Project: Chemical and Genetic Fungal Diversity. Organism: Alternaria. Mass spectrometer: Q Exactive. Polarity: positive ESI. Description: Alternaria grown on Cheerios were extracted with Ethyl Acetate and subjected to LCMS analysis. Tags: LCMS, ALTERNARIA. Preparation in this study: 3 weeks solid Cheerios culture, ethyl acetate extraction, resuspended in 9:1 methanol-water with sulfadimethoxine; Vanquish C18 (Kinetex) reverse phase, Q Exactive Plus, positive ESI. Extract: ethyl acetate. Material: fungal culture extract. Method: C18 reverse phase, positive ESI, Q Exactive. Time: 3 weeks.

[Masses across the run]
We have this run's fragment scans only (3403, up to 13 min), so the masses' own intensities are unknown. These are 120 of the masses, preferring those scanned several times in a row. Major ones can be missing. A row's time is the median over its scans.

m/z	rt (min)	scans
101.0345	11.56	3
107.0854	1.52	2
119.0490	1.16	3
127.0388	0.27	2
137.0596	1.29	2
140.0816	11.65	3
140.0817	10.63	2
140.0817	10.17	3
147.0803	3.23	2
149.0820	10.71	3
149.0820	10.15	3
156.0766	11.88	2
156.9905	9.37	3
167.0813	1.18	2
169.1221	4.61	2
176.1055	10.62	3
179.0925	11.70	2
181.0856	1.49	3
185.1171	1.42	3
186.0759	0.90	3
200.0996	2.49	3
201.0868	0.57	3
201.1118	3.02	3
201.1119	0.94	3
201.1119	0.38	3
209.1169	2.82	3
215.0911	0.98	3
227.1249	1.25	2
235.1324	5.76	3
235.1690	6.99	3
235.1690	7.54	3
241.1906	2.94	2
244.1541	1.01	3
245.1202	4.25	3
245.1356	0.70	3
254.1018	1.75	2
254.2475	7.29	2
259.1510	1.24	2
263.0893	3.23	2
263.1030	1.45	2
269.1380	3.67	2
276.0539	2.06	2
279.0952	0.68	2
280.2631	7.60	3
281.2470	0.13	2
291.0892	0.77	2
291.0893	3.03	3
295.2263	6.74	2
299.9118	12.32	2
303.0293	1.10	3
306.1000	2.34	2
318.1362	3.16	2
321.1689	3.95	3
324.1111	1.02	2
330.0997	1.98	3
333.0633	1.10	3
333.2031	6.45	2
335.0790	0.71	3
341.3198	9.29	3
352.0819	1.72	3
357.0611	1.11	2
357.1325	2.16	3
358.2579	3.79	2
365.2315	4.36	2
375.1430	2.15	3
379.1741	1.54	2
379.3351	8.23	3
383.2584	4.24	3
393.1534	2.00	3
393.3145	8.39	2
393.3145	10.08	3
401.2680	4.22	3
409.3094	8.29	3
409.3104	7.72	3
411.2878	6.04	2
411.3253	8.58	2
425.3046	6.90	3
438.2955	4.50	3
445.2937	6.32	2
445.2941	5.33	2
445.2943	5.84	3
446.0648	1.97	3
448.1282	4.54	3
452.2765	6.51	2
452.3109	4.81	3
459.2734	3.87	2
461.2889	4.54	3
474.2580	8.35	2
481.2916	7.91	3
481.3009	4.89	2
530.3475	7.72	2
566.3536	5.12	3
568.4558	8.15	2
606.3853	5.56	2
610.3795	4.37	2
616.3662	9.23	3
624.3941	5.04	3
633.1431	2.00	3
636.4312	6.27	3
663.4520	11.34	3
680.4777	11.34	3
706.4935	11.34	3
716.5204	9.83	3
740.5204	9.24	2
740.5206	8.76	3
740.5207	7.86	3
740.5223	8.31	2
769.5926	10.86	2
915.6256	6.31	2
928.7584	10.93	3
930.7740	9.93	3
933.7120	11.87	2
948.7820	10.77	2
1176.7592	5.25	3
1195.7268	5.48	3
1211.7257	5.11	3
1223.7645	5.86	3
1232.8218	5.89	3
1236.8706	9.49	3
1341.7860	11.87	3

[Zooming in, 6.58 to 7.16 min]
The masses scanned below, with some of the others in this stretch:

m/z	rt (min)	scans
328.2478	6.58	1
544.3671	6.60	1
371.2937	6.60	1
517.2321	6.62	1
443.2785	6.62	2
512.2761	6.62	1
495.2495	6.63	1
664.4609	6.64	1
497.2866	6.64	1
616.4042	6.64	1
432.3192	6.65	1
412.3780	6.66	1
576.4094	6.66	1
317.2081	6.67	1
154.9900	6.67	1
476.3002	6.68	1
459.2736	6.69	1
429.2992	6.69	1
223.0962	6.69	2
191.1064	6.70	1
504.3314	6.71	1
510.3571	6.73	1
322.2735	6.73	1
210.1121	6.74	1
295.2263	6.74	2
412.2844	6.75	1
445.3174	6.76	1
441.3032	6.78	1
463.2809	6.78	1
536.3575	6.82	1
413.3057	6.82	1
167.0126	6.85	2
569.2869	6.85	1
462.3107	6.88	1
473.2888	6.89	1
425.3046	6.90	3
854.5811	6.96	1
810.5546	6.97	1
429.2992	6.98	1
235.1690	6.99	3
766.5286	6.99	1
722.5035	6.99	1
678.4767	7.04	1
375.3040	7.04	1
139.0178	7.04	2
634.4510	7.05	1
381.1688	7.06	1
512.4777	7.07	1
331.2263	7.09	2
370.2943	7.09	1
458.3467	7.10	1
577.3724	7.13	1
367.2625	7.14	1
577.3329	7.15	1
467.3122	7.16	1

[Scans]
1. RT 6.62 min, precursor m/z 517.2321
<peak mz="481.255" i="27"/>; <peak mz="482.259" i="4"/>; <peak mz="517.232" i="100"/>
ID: C27H39ClNaO6+; most likely C27H39ClO6 as [M+Na]+. No structure assigned. Confidence 0.97.
Assigned peaks:
  481.255 = C27H38NaO6+ (loss of HCl)
  517.232 = C27H39ClNaO6+ precursor

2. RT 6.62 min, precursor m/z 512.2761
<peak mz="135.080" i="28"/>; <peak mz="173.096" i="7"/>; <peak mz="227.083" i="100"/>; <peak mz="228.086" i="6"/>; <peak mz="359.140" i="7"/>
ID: Elutes with scan 1, and together they fit one molecule, C27H39ClO6, as [M+Na]+ there and [M+NH4]+ here. The ion is then C27H43ClNO6+.
Assigned peaks:
  135.080 = C9H11O+
  173.096 = C12H13O+
  227.083 = C12H16ClO2+
Ranked candidates for C27H39ClO6 [M+NH4]+:
  CCCCOCCOCC(O)COc1ccc(C(C)(C)c2ccc(OCC(O)CCl)cc2)cc1 (in silico) 0.19
  not listed 0.81

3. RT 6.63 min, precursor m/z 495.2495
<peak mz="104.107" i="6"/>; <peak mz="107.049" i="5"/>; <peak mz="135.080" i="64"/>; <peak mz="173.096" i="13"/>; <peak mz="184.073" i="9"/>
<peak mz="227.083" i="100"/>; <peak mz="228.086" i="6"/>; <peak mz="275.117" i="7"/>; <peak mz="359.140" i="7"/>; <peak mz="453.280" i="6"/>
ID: Comes out with scan 1, and together they fit one molecule, C27H39ClO6, as [M+Na]+ there and [M+H]+ here. That would make the ion C27H40ClO6+.
Assigned peaks:
  107.049 = C7H7O+
  135.080 = C9H11O+
  173.096 = C12H13O+
  227.083 = C12H16ClO2+
Ranked candidates for C27H39ClO6 [M+H]+:
  CCCCOCCOCC(O)COc1ccc(C(C)(C)c2ccc(OCC(O)CCl)cc2)cc1 (in silico) 0.22
  not listed 0.78

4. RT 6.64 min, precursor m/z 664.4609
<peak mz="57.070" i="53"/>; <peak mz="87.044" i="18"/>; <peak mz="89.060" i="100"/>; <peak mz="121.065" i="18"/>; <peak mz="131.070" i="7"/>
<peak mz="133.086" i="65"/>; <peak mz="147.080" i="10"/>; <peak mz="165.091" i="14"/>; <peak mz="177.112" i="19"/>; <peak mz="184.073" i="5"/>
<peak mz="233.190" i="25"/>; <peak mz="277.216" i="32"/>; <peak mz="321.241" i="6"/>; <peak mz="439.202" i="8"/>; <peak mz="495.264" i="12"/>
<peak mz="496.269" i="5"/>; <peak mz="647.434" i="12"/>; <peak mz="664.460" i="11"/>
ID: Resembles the [M+NH4]+ spectrum of Nonoxynol-9 (CCCCCCCCCc1ccc(OCCOCCOCCOCCOCCOCCOCCOCCOCCO)cc1, m/z 634.4525); the precursor differs by +CH2O. 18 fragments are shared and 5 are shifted. Likely C34H62O11, observed as [M+NH4]+. The formula is firmer than the structure.
Assigned peaks:
  57.070 = C4H9+
  87.044 = C4H7O2+
  89.060 = C4H9O2+
  121.065 = C8H9O+
  131.070 = C6H11O3+
  133.086 = C6H13O3+
  147.080 = C10H11O+
  165.091 = C10H13O2+
  177.112 = C8H17O4+
  277.216 = C18H29O2+
  647.434 = C34H63O11+ (loss of NH3)
  664.460 = C34H66NO11+ precursor

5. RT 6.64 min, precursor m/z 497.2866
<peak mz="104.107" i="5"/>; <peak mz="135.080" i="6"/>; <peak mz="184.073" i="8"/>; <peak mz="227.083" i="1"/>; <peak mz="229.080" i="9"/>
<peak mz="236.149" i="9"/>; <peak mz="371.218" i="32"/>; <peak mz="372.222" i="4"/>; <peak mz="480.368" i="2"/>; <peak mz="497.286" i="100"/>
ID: C28H42NaO6+; most likely C28H42O6 as [M+Na]+. No structure assigned. Confidence 0.84.
Assigned peaks:
  135.080 = C9H11O+
  371.218 = C21H32NaO4+
  497.286 = C28H42NaO6+ precursor

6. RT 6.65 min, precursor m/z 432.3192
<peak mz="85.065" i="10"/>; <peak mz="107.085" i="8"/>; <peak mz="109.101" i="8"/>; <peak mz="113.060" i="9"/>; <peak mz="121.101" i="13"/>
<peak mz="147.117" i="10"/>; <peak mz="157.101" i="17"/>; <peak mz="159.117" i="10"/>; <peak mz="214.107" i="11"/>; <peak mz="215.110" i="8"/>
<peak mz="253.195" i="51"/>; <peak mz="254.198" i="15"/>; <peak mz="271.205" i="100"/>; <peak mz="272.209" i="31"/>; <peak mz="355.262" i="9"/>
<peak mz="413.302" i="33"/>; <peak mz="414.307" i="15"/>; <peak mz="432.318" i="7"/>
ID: Low-mass fragments fit 159.117 C12H15+, 157.101 C12H13+, 147.117 C11H15+, 121.101 C9H13+, 113.060 C6H9O2+, 109.101 C8H13+, 107.085 C8H11+, 85.065 C5H9O+.

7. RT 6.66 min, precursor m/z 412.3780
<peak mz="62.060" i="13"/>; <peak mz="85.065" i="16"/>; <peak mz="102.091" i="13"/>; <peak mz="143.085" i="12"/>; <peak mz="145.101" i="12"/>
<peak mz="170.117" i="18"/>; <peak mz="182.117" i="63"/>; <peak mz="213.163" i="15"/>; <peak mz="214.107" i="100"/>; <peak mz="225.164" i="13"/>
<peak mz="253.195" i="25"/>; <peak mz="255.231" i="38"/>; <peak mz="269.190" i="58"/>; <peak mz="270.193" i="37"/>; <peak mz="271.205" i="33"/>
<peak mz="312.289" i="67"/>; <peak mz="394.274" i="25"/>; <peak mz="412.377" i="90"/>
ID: Tentative composition C25H50NO3+. Confidence 0.67.
Assigned peaks:
  62.060 = C2H8NO+
  85.065 = C5H9O+
  102.091 = C5H12NO+
  143.085 = C11H11+
  145.101 = C11H13+
  170.117 = C9H16NO2+
  182.117 = C10H16NO2+
  213.163 = C16H21+
  255.231 = C16H31O2+
  312.289 = C19H38NO2+
  412.377 = C25H50NO3+ precursor
Ranked candidates for C25H49NO3 [M+H]+:
  CCCCCCCCCCCCCC(=O)OCCN1C(C)(C)CC(O)CC1(C)C (in silico) 0.15
  not listed 0.85

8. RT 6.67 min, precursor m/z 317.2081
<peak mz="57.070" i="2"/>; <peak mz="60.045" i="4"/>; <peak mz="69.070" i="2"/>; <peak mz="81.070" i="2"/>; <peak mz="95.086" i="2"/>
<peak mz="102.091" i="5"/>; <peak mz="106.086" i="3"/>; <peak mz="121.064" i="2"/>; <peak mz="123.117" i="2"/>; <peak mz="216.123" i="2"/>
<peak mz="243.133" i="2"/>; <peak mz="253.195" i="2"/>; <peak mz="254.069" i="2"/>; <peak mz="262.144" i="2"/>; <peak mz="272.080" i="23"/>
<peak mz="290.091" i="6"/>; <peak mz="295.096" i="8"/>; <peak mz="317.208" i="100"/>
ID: Tentative composition C18H30NaO3+. A better scan would help confirm this.

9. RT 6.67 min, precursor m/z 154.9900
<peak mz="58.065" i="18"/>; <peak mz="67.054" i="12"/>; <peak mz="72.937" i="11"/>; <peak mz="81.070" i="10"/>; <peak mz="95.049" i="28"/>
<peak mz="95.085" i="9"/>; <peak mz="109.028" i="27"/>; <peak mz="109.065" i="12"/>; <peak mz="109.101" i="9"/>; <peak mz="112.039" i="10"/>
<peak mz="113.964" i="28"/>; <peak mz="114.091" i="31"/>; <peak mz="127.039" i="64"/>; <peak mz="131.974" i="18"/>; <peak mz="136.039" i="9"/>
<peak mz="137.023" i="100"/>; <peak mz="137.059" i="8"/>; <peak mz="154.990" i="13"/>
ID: Probably not a sample metabolite as such: iron adduct ion, FeC4H7N2O+. A better scan would help confirm this. Confidence 0.91.

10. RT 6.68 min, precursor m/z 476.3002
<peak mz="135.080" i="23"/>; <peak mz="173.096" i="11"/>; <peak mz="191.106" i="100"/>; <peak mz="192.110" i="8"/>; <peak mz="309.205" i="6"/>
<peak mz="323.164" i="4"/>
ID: Likely CCCCOCCOCC(O)COc1ccc(C(C)(C)c2ccc(OCC3CO3)cc2)cc1 (C27H38O6, [M+NH4]+). Confidence 0.78. Likely class: Benzene and substituted derivatives.
Assigned peaks:
  135.080 = C9H11O+
  173.096 = C12H13O+
  191.106 = C12H15O2+ (piece *C(C)(C)c1ccc(OCC2CO2)cc1)
  309.205 = C18H29O4+ (piece *C(C)(C)c1ccc(OCC(O)COCCOCCCC)cc1)
Ranked candidates for C27H38O6 [M+NH4]+:
  CCCCOCCOCC(O)COc1ccc(C(C)(C)c2ccc(OCC3CO3)cc2)cc1 0.78
  not listed 0.22

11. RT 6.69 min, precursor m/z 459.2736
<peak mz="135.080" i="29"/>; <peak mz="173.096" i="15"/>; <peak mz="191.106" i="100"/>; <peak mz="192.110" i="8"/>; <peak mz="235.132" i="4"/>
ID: Elutes with scan 10, and the two masses fit one molecule, C27H38O6, as [M+NH4]+ there and [M+H]+ here. Likely CCCCOCCOCC(O)COc1ccc(C(C)(C)c2ccc(OCC3CO3)cc2)cc1 (C27H38O6, [M+H]+). Confidence 0.71. Likely class: Benzene and substituted derivatives.
Assigned peaks:
  135.080 = C9H11O+
  173.096 = C12H13O+
  191.106 = C12H15O2+ (piece *C(C)(C)c1ccc(OCC2CO2)cc1)
  235.132 = C14H19O3+
Ranked candidates for C27H38O6 [M+H]+:
  CCCCOCCOCC(O)COc1ccc(C(C)(C)c2ccc(OCC3CO3)cc2)cc1 0.71
  not listed 0.29

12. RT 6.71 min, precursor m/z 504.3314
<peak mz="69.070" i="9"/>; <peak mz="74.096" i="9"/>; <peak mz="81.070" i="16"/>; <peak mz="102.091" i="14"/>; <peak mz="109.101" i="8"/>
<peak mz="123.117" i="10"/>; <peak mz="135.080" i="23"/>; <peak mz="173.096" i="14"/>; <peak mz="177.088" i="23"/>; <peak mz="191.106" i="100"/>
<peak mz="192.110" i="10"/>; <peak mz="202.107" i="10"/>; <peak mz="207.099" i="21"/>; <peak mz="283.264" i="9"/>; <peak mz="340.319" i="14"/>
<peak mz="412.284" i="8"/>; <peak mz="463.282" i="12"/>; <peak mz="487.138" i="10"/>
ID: Tentative composition C29H46NO6+. Confidence 0.56.
Assigned peaks:
  69.070 = C5H9+
  81.070 = C6H9+
  109.101 = C8H13+
  123.117 = C9H15+
  135.080 = C9H11O+
  173.096 = C12H13O+
  191.106 = C12H15O2+
  202.107 = C9H16NO4+
  283.264 = C18H35O2+
  412.284 = C26H38NO3+ (loss of C3H8O3)

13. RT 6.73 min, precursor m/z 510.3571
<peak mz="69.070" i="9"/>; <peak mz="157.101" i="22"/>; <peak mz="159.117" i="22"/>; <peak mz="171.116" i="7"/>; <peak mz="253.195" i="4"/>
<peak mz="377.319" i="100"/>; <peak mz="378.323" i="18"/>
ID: Tentative composition C32H48NO4+. Confidence 0.88.
Assigned peaks:
  69.070 = C5H9+
  157.101 = C12H13+
  159.117 = C12H15+
  171.116 = C13H15+
  253.195 = C19H25+
  377.319 = C28H41+

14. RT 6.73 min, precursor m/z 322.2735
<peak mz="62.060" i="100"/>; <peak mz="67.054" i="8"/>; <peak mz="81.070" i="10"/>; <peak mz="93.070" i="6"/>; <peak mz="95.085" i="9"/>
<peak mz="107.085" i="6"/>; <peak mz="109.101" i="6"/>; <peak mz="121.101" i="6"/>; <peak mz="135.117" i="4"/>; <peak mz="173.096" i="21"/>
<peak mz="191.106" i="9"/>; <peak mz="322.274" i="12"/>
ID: A weak lead: NAE 18:3, C20H35NO2, [M+H]+. Confidence 0.96.
Assigned peaks:
  62.060 = C2H8NO+
  67.054 = C5H7+
  81.070 = C6H9+
  93.070 = C7H9+
  95.085 = C7H11+
  107.085 = C8H11+
  109.101 = C8H13+
  121.101 = C9H13+
  135.117 = C10H15+
  173.096 = C12H13O+
  322.274 = C20H36NO2+ precursor

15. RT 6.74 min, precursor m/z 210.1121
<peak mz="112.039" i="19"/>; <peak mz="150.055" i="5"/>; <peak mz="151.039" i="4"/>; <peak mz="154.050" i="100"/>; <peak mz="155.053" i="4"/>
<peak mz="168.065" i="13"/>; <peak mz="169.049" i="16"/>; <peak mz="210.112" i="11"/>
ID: C11H16NO3+; most likely C11H15NO3 as [M+H]+. No structure assigned. Confidence 0.84.
Assigned peaks:
  112.039 = C5H6NO2+ (loss of C6H10O)
  150.055 = C8H8NO2+ (loss of C3H8O)
  151.039 = C8H7O3+ (loss of C3H9N)
  154.050 = C7H8NO3+ (loss of C4H8)
  168.065 = C8H10NO3+ (loss of C3H6)
  210.112 = C11H16NO3+ precursor

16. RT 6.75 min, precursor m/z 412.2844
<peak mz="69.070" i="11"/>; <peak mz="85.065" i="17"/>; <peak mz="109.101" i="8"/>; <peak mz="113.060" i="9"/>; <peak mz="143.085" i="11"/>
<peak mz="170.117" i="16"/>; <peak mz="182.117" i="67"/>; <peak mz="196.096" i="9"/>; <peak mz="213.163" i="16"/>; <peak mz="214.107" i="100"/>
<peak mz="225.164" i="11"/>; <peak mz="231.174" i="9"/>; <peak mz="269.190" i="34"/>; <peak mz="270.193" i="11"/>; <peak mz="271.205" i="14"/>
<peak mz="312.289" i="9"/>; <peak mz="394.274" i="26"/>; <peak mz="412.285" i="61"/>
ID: Ion formula C26H38NO3+; adduct and structure open. Confidence 0.99. Likely class: Prenol lipids.
Assigned peaks:
  69.070 = C5H9+
  85.065 = C5H9O+
  109.101 = C8H13+
  113.060 = C6H9O2+
  143.085 = C11H11+
  170.117 = C9H16NO2+
  182.117 = C10H16NO2+
  196.096 = C10H14NO3+
  213.163 = C16H21+
  225.164 = C17H21+
  231.174 = C16H23O+
  269.190 = C19H25O+
  271.205 = C19H27O+
  394.274 = C26H36NO2+ (loss of H2O)
  412.285 = C26H38NO3+ precursor

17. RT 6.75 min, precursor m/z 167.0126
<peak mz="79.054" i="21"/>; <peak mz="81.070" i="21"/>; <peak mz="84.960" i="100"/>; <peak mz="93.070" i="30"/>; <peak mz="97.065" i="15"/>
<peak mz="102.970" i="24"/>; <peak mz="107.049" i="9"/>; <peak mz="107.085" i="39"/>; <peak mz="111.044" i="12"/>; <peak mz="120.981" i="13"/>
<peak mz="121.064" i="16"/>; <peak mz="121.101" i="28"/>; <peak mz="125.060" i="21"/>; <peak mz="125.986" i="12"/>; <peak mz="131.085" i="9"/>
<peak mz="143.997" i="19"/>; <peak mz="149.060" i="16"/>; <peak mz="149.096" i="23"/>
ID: Tentative composition C11H3O2+. Possibly formed in the source.

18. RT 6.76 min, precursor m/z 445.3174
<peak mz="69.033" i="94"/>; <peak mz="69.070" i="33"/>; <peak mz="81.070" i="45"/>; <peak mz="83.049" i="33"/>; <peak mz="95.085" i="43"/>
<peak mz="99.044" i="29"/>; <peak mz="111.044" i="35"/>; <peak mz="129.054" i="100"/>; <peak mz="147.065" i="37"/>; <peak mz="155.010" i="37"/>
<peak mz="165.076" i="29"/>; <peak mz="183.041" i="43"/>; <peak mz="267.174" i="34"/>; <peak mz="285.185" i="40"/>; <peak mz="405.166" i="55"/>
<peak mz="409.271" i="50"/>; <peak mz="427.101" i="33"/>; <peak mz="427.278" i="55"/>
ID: C24H45O7+; most likely C24H44O7 as [M+H]+. No structure assigned. Confidence 0.88.
Assigned peaks:
  69.033 = C4H5O+
  69.070 = C5H9+
  81.070 = C6H9+
  83.049 = C5H7O+
  95.085 = C7H11+
  99.044 = C5H7O2+
  111.044 = C6H7O2+
  129.054 = C6H9O3+
  147.065 = C6H11O4+
  165.076 = C6H13O5+

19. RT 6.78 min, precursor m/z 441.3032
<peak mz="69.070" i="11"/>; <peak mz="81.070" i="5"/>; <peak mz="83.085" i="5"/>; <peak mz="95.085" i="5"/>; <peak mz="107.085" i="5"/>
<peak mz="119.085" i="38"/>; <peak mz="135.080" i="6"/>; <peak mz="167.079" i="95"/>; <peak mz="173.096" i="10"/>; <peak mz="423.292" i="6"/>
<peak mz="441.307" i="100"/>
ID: Low-mass fragments fit 135.080 C9H11O+, 119.085 C9H11+, 95.085 C7H11+, 83.085 C6H11+, 81.070 C6H9+, 69.070 C5H9+.

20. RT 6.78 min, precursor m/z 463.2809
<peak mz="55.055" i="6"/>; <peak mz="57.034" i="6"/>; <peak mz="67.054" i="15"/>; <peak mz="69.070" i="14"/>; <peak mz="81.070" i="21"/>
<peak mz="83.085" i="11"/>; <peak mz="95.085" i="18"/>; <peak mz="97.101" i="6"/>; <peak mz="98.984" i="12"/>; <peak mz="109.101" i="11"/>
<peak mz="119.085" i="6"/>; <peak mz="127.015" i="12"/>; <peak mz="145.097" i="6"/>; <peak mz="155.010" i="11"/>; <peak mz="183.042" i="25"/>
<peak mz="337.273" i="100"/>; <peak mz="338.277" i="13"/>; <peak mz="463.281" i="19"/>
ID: Tentatively CCCCCC=CCC=CCCCCCCCC(=O)OCC(O)COP(=O)(O)OCC or a related isomer (C23H43O7P, [M+H]+). Confidence 0.59. Likely class: Glycerophospholipids.
Assigned peaks:
  55.055 = C4H7+
  57.034 = C3H5O+
  67.054 = C5H7+
  69.070 = C5H9+
  81.070 = C6H9+
  83.085 = C6H11+
  95.085 = C7H11+
  97.101 = C7H13+
  98.984 = H4O4P+
  109.101 = C8H13+
  119.085 = C9H11+
  127.015 = C2H8O4P+
  155.010 = C3H8O5P+
  183.042 = C5H12O5P+
  337.273 = C21H37O3+
  463.281 = C23H44O7P+ precursor

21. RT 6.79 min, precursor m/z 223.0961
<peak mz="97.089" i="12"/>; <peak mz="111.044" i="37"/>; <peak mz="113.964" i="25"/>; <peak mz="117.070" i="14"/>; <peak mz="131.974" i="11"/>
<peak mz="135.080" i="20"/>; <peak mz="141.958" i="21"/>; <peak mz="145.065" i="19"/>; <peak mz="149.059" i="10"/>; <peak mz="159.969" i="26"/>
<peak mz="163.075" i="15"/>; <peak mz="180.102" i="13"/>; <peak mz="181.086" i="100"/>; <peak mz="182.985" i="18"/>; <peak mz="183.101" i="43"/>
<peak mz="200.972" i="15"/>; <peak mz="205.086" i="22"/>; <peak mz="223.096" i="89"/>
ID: C12H15O4+; most likely C12H14O4 as [M+H]+. No structure assigned. Confidence 0.88.
Assigned peaks:
  111.044 = C6H7O2+
  117.070 = C9H9+
  135.080 = C9H11O+ (loss of C3H4O3)
  145.065 = C10H9O+ (loss of C2H6O3)
  149.059 = C9H9O2+ (loss of C3H6O2)
  163.075 = C10H11O2+ (loss of C2H4O2)
  181.086 = C10H13O3+ (loss of C2H2O)
  205.086 = C12H13O3+ (loss of H2O)
  223.096 = C12H15O4+ precursor

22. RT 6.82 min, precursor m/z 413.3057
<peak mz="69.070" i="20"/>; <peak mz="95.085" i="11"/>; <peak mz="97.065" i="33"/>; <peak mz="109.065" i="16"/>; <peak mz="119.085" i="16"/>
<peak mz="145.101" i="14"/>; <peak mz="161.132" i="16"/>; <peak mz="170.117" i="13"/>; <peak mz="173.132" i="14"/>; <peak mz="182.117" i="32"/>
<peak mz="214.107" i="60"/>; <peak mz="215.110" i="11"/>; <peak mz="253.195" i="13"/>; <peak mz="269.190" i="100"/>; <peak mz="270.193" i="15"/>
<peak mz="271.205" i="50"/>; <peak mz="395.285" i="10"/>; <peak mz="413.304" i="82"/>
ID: Tentative composition C27H41O3+. Confidence 0.57.
Assigned peaks:
  69.070 = C5H9+
  95.085 = C7H11+
  97.065 = C6H9O+
  109.065 = C7H9O+
  119.085 = C9H11+
  145.101 = C11H13+
  161.132 = C12H17+
  173.132 = C13H17+
  253.195 = C19H25+
  269.190 = C19H25O+
  271.205 = C19H27O+
  413.304 = C27H41O3+ precursor
Ranked candidates for C27H40O3 [M+H]+:
  spirost-4-en-3-one, CC1CCC2(OC1)OC1CC3C4CCC5=CC(=O)CCC5(C)C4CCC3(C)C1C2C 0.44
  not listed 0.56

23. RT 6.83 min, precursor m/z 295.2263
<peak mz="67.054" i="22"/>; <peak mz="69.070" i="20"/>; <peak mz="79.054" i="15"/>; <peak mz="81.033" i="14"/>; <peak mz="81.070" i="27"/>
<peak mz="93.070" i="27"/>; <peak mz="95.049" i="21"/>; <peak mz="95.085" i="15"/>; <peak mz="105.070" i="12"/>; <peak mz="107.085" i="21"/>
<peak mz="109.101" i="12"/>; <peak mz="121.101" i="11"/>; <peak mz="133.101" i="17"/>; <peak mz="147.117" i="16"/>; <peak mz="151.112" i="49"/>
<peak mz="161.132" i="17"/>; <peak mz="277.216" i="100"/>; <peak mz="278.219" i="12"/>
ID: A weak lead: FA 18:3;O, C18H30O3, [M+H]+. Confidence 0.56.
Assigned peaks:
  67.054 = C5H7+
  69.070 = C5H9+
  79.054 = C6H7+
  81.033 = C5H5O+
  81.070 = C6H9+
  93.070 = C7H9+
  95.049 = C6H7O+
  95.085 = C7H11+
  105.070 = C8H9+
  107.085 = C8H11+
  109.101 = C8H13+
  121.101 = C9H13+
  133.101 = C10H13+
  147.117 = C11H15+
  151.112 = C10H15O+
  161.132 = C12H17+
  277.216 = C18H29O2+ (loss of H2O)

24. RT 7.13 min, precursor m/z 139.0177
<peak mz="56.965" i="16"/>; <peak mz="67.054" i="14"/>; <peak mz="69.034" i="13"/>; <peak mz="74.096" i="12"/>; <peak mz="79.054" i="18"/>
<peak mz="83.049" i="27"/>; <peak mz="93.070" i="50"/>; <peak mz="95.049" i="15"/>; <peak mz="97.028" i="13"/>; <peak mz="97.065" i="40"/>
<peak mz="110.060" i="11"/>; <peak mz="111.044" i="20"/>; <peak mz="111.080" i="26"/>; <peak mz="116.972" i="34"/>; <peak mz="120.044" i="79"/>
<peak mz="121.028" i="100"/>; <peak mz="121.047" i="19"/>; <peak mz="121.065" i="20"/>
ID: Unknown.

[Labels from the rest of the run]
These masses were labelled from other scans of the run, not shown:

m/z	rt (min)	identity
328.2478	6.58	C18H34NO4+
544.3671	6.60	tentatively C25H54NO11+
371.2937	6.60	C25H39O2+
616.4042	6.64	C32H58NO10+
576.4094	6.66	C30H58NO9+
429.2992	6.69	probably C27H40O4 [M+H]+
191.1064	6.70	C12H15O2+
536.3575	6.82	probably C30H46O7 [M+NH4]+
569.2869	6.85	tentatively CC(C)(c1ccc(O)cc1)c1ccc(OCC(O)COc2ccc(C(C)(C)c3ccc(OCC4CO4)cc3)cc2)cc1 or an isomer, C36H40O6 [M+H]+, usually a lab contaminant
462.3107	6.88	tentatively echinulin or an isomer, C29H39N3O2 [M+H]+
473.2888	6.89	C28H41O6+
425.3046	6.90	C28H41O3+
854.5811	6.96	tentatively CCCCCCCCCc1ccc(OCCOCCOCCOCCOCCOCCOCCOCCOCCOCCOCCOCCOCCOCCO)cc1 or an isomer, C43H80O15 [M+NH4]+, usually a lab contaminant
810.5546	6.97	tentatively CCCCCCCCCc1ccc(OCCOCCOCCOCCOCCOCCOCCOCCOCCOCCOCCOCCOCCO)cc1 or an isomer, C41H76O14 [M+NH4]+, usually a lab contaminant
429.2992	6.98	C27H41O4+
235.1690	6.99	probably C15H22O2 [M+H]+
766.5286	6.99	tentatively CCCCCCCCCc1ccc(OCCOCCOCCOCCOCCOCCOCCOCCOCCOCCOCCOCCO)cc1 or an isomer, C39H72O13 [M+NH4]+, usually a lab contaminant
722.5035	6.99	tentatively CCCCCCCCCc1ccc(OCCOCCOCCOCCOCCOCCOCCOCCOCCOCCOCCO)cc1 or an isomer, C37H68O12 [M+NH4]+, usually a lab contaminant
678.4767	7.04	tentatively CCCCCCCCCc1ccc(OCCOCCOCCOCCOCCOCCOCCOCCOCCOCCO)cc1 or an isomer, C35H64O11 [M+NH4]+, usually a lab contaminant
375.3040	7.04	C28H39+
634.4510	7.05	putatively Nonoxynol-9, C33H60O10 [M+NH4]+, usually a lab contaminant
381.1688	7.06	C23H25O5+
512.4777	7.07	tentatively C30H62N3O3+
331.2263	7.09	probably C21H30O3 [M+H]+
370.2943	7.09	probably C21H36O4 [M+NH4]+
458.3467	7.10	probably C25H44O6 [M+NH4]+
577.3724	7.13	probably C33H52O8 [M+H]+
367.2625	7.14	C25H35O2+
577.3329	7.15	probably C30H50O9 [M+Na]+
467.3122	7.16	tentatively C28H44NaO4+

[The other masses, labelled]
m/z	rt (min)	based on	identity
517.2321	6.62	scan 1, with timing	probably [M+Na]+ of the molecule that gives 495.2495 (C27H39ClO6)
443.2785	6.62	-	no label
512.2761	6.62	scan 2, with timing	probably [M+NH4]+ of the molecule that gives 495.2495 (C27H39ClO6)
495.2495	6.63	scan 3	probably C27H39ClO6 [M+H]+
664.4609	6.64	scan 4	probably C34H62O11 [M+NH4]+
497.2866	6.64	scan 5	probably C28H42O6 [M+Na]+
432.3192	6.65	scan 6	no label
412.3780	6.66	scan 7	tentatively C25H50NO3+
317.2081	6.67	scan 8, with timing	probably [M+Na]+ of the molecule that gives 295.2263 (tentatively FA 18:3;O)
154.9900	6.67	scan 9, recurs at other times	probably an iron adduct ion (perhaps background, or a peak's tail)
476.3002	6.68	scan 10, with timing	probably [M+NH4]+ of the molecule that gives 459.2736 (C27H38O6), usually a lab contaminant
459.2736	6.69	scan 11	likely CCCCOCCOCC(O)COc1ccc(C(C)(C)c2ccc(OCC3CO3)cc2)cc1, C27H38O6 [M+H]+, usually a lab contaminant
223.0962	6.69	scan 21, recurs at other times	probably C12H14O4 [M+H]+ (perhaps background, or a peak's tail)
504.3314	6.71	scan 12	tentatively C29H46NO6+
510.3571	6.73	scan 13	tentatively C32H48NO4+
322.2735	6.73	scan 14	tentatively NAE 18:3, C20H35NO2 [M+H]+
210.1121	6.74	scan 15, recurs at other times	probably C11H15NO3 [M+H]+ (perhaps background, or a peak's tail)
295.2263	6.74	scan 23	tentatively FA 18:3;O, C18H30O3 [M+H]+
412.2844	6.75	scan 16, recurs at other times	C26H38NO3+ (perhaps background, or a peak's tail)
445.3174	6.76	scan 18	probably C24H44O7 [M+H]+
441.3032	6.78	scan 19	no label
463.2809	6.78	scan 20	tentatively CCCCCC=CCC=CCCCCCCCC(=O)OCC(O)COP(=O)(O)OCC or an isomer, C23H43O7P [M+H]+
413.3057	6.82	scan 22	tentatively C27H41O3+
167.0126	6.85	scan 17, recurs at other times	tentatively C11H3O2+ (perhaps background, or a peak's tail)
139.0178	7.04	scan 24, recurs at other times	no label (perhaps background, or a peak's tail)

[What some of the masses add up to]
- At 6.63 min, 3 masses probably come from one molecule, C27H39ClO6: 495.2495 [M+H]+, 517.2321 [M+Na]+ and 512.2761 [M+NH4]+.
- At 6.69 min, 2 masses probably come from one molecule, likely CCCCOCCOCC(O)COc1ccc(C(C)(C)c2ccc(OCC3CO3)cc2)cc1 (C27H38O6), usually a lab contaminant: 459.2736 [M+H]+ and 476.3002 [M+NH4]+.
- At 6.74 min, 2 masses probably come from one molecule, tentatively FA 18:3;O (C18H30O3): 295.2263 [M+H]+ and 317.2081 [M+Na]+.